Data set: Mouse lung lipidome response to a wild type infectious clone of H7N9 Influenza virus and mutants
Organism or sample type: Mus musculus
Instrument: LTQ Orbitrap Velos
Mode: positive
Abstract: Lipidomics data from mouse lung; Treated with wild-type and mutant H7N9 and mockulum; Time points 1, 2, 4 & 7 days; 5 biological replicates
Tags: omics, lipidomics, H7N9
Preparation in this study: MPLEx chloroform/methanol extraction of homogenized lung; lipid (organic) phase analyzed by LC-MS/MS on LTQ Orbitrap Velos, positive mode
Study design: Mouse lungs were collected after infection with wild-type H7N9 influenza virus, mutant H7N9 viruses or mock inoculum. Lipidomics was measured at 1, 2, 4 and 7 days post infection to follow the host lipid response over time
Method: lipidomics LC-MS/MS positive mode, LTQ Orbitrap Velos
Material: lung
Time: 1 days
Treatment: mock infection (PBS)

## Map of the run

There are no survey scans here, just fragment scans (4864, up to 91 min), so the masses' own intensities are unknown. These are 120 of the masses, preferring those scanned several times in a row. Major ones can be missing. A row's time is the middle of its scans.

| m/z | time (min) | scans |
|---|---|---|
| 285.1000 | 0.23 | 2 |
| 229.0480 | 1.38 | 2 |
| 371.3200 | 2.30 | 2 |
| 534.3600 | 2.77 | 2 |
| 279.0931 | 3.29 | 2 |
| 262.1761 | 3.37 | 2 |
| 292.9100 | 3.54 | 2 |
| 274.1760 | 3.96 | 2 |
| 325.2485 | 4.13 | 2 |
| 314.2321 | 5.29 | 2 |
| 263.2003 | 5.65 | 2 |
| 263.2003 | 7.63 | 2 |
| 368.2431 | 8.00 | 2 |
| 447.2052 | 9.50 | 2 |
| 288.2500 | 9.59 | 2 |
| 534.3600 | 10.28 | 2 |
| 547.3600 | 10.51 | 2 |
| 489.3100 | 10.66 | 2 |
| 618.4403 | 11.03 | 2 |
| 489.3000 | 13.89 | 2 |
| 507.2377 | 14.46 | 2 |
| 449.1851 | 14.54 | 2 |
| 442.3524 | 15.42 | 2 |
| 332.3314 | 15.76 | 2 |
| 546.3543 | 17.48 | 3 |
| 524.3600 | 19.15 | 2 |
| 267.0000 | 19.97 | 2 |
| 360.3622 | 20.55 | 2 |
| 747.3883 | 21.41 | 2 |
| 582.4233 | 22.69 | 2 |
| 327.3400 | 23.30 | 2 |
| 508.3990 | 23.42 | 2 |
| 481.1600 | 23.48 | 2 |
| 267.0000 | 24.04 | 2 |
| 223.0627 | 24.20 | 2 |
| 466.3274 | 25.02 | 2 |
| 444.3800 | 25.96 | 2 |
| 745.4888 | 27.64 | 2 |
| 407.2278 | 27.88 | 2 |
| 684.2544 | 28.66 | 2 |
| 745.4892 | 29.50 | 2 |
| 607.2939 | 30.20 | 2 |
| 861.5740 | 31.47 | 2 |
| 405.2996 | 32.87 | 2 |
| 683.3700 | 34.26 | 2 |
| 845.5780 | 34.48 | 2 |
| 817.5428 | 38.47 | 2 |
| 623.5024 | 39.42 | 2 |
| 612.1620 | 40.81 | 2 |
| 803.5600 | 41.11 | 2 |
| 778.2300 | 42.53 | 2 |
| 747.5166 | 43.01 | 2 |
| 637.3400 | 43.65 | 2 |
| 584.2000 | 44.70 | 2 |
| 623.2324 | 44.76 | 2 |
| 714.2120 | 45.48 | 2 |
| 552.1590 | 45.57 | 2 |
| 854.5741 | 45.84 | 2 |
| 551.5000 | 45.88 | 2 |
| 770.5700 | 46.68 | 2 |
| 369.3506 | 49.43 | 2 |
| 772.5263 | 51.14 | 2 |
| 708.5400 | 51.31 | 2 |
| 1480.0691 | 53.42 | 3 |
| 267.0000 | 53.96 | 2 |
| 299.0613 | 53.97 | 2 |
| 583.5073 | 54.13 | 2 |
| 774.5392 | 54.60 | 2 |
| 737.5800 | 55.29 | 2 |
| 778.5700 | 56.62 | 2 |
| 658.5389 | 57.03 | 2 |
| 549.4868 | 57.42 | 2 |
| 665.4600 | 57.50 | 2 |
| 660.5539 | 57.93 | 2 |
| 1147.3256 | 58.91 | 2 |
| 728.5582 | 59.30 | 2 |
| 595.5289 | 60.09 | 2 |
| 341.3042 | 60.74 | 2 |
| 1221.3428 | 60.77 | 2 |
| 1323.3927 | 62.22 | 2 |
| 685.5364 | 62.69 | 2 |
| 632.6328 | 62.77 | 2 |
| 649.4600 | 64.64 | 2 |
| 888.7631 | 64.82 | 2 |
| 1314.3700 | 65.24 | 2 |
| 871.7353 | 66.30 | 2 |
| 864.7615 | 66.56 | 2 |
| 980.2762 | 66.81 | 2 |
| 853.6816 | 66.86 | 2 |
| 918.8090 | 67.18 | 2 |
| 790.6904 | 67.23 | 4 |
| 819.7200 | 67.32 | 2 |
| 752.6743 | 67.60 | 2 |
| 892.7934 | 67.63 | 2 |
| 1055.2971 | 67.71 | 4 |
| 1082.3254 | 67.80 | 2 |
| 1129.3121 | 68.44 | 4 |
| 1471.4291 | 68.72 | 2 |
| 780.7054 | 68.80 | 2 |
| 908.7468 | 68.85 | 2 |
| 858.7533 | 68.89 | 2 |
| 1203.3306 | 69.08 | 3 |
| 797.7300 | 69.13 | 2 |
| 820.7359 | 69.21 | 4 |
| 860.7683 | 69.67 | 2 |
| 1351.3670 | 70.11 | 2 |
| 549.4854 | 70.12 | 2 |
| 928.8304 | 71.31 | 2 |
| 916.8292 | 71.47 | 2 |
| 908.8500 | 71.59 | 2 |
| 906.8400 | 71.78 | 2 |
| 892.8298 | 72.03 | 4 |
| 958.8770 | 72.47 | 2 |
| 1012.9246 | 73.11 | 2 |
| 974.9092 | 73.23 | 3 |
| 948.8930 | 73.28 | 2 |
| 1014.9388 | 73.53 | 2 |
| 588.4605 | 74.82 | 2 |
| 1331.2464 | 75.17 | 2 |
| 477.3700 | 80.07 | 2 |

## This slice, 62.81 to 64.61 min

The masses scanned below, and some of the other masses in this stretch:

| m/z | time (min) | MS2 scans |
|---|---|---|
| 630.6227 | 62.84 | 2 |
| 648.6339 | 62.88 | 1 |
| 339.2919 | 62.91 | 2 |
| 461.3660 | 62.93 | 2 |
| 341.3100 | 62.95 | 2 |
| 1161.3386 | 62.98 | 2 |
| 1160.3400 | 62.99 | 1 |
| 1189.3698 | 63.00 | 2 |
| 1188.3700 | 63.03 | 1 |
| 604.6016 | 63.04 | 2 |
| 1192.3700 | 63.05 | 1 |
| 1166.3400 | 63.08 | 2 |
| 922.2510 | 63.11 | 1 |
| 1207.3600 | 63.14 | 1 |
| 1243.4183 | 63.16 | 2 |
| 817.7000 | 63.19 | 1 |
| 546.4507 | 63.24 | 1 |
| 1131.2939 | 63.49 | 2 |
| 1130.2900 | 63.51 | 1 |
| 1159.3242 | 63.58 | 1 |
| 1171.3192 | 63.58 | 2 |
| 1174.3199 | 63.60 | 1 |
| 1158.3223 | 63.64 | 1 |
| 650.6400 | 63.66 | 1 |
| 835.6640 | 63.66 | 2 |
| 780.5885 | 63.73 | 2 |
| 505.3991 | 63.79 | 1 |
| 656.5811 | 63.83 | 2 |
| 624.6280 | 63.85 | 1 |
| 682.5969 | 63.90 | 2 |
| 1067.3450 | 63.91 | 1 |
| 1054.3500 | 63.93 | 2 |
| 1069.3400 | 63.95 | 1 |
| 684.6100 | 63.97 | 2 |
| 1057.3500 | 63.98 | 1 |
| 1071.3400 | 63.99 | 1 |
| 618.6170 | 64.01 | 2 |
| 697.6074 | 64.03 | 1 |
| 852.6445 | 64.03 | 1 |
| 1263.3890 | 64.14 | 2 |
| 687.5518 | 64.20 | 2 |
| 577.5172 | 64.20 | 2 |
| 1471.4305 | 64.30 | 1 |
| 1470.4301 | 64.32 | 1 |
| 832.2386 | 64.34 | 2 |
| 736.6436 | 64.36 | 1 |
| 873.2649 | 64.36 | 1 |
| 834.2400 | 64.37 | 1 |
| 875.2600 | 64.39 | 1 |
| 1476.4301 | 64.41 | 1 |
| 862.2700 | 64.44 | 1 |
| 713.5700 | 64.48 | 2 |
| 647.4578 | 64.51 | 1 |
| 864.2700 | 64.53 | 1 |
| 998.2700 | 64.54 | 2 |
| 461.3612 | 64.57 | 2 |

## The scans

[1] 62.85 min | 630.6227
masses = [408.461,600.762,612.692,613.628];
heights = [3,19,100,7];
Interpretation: Likely inorganic or metal-containing ion.

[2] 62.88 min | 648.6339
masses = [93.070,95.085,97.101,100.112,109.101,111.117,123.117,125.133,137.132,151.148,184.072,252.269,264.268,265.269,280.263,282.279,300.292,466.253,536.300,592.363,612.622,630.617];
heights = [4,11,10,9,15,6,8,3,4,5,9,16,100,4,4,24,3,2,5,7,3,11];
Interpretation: Fragments with one fitting formula: 123.117 C9H15+, 111.117 C8H15+, 109.101 C8H13+, 100.112 C6H14N+, 97.101 C7H13+, 95.085 C7H11+.

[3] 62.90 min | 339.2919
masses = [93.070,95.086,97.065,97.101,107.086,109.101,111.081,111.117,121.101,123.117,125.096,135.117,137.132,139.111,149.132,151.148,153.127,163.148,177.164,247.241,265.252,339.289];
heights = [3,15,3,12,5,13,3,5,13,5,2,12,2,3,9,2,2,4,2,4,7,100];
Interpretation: Fragments with one fitting formula: 137.132 C10H17+, 135.117 C10H15+, 123.117 C9H15+, 121.101 C9H13+, 111.117 C8H15+, 111.081 C7H11O+, 109.101 C8H13+, 107.086 C8H11+, 97.101 C7H13+, 97.065 C6H9O+, 95.086 C7H11+, 93.070 C7H9+.

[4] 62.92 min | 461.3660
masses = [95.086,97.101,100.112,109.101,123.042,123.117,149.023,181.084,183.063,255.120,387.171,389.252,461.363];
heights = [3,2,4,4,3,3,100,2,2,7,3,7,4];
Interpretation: Formula candidates: C26H53O4S+ 0.09.

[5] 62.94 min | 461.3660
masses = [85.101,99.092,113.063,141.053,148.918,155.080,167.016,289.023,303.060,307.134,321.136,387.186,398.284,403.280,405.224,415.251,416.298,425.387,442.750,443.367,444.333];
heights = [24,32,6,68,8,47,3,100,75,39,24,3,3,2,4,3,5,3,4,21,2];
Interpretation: Fragments with one fitting formula: 99.092 C5H11N2+, 85.101 C6H13+.

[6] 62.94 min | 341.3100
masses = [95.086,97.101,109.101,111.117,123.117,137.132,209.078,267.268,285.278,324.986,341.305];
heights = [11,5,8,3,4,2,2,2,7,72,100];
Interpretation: Fragments with one fitting formula: 123.117 C9H15+, 109.101 C8H13+, 97.101 C7H13+, 95.086 C7H11+.

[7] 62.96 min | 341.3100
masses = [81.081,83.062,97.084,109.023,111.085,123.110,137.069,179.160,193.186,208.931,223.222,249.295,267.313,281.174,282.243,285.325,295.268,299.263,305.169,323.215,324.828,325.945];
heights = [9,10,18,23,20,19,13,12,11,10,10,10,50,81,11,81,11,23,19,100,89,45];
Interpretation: Mass differences fit C3H6 to 299.263, C2H6O to 295.268.

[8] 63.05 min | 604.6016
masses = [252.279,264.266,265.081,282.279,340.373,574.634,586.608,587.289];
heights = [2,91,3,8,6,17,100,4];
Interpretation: Tentative composition C40H78NO2+. Some main peaks are unassigned, so the spectrum may be mixed.

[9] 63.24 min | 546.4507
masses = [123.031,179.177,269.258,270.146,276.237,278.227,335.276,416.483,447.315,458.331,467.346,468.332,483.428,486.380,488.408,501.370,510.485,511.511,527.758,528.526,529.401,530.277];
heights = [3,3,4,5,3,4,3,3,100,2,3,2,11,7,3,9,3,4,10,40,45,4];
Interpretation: Tentative composition C34H60NO4+. A better scan would help confirm this. Some main peaks are unassigned, so the spectrum may be mixed.

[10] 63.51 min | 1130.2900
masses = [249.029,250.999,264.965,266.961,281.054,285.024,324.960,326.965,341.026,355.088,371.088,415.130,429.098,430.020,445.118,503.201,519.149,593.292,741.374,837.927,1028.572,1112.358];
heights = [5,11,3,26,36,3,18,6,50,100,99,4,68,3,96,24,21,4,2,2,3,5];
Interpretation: Likely siloxane background ion. A better scan would help confirm this.

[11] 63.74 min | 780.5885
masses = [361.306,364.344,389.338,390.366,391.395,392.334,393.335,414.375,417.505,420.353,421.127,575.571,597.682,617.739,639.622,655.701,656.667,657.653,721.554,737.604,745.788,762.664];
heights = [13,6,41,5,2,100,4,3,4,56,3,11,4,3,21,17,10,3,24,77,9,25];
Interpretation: Tentative composition C45H83NO7P+. A better scan would help confirm this.

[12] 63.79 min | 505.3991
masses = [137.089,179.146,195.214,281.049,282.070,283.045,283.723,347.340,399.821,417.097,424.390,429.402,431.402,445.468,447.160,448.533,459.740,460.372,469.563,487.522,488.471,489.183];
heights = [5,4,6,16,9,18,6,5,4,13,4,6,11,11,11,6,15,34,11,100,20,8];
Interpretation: Likely siloxane background ion. A better scan would help confirm this.

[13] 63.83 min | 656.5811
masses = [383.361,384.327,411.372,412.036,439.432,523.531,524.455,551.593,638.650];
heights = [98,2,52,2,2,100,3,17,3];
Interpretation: Tentative composition C39H78NO6+.

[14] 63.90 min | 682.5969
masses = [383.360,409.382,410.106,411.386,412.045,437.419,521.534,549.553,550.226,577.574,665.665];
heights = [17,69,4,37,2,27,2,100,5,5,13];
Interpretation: The ion is C41H80NO6+. A better scan would help confirm this.

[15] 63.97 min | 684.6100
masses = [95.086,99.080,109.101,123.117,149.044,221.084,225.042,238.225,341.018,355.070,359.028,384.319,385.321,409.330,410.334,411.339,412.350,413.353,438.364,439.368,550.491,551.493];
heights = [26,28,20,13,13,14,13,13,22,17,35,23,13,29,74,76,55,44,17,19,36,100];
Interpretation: Tentative composition C41H82NO6+.

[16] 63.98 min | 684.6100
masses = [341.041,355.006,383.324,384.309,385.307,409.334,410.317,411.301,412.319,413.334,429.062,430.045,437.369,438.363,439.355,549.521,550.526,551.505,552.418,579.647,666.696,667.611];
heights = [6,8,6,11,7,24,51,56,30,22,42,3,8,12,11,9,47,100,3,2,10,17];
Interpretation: Tentative composition C41H82NO6+.

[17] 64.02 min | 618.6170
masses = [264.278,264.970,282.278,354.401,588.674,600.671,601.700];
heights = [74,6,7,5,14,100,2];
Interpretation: The ion is C41H80NO2+. A better scan would help confirm this. Some main peaks are unassigned, so the spectrum may be mixed.

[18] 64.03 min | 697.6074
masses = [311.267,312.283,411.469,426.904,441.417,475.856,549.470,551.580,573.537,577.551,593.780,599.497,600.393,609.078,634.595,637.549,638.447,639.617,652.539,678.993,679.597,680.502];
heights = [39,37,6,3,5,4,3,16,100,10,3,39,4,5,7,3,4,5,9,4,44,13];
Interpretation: Tentative composition C41H81N2O6+. This ion alone may not settle the call.

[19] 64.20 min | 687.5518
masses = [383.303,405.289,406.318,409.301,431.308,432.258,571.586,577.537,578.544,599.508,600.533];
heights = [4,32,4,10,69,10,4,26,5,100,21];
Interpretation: The ion is C41H76NaO6+. A better scan would help confirm this.

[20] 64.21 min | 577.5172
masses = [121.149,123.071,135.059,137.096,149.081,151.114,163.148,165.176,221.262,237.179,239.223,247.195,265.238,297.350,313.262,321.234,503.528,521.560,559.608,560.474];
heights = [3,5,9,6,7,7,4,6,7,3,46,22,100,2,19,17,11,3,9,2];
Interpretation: The ion is C37H69O4+. A better scan would help confirm this.

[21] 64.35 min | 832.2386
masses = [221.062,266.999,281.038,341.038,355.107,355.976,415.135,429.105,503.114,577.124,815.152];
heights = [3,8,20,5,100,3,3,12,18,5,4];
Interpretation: Likely siloxane background ion. A better scan would help confirm this.

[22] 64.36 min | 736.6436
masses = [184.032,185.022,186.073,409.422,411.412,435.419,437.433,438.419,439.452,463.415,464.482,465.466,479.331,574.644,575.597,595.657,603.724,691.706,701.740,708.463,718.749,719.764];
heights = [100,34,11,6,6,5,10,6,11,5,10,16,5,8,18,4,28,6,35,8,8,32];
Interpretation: Tentative composition C45H86NO6+.

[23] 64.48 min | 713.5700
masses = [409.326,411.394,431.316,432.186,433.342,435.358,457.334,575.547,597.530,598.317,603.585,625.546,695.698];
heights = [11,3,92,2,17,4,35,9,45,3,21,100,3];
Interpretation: The ion is C43H78NaO6+. A better scan would help confirm this.

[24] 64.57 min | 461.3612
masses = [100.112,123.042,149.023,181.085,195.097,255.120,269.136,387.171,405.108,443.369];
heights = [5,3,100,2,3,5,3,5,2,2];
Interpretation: C29H49O4+; most likely C29H48O4 as [M+H]+. No structure assigned.
Candidates for C29H48O4 [M+H]+, with the chance of each: 1-O-decyl 2-O-undecyl benzene-1,2-dicarboxylate, CCCCCCCCCCCOC(=O)c1ccccc1C(=O)OCCCCCCCCCC, p=0.16; 2-henicosoxycarbonylbenzoic acid, CCCCCCCCCCCCCCCCCCCCCOC(=O)c1ccccc1C(=O)O, p=0.10; 2-O-heptan-2-yl 1-O-tetradecyl benzene-1,2-dicarboxylate, CCCCCCCCCCCCCCOC(=O)c1ccccc1C(=O)OC(C)CCCCC, p=0.03; something else, p=0.71
Peaks: 149.023: C8H5O3+

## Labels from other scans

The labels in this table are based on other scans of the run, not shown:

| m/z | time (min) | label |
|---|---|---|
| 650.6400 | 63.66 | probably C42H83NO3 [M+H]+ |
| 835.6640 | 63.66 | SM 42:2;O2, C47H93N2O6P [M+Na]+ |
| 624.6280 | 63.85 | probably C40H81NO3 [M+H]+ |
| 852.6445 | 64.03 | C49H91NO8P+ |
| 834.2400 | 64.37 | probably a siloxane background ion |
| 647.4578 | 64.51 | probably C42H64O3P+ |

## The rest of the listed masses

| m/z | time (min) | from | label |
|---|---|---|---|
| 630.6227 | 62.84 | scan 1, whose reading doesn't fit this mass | unassigned |
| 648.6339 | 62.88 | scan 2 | unassigned |
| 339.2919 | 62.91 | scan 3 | unassigned |
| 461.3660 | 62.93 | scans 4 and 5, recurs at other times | unassigned (perhaps background, or a peak's tail) |
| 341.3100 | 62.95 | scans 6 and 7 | unassigned |
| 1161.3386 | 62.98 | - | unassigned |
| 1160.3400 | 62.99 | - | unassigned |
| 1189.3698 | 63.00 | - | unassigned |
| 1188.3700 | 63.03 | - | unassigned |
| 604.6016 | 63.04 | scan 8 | tentatively C40H78NO2+ (the spectrum may be mixed) |
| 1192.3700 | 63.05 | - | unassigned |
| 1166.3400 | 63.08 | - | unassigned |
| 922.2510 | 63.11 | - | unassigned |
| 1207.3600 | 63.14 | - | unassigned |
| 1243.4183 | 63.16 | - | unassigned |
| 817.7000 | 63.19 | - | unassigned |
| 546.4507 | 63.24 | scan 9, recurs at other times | tentatively C34H60NO4+ (the spectrum may be mixed) (perhaps background, or a peak's tail) |
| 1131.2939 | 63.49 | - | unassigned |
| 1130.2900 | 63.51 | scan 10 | probably a siloxane background ion |
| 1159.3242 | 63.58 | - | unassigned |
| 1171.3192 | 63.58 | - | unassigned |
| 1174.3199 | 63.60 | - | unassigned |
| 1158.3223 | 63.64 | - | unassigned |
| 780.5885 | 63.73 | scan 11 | tentatively C45H83NO7P+ |
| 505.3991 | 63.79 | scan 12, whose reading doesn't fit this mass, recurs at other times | unassigned (perhaps background, or a peak's tail) |
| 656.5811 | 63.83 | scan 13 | tentatively C39H78NO6+ |
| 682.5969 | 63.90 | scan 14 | probably C41H80NO6+ |
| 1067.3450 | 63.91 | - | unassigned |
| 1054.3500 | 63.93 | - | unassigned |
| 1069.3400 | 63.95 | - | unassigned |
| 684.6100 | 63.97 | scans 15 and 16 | tentatively C41H82NO6+ |
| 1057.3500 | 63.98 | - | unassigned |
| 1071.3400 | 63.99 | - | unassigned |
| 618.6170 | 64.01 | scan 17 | probably C41H80NO2+ (the spectrum may be mixed) |
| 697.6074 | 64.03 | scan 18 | tentatively C41H81N2O6+ |
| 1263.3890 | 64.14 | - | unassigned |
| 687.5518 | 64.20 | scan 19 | probably C41H76NaO6+ |
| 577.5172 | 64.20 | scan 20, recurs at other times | probably C37H69O4+ (perhaps background, or a peak's tail) |
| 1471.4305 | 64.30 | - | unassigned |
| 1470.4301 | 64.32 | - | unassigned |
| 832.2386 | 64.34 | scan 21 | probably a siloxane background ion |
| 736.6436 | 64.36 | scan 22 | tentatively C45H86NO6+ |
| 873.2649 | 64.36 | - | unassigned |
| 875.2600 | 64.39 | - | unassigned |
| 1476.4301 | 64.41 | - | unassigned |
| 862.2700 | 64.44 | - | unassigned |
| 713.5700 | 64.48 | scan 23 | probably C43H78NaO6+ |
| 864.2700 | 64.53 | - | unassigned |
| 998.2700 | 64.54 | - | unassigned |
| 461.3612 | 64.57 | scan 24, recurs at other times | probably C29H48O4 [M+H]+ (perhaps background, or a peak's tail) |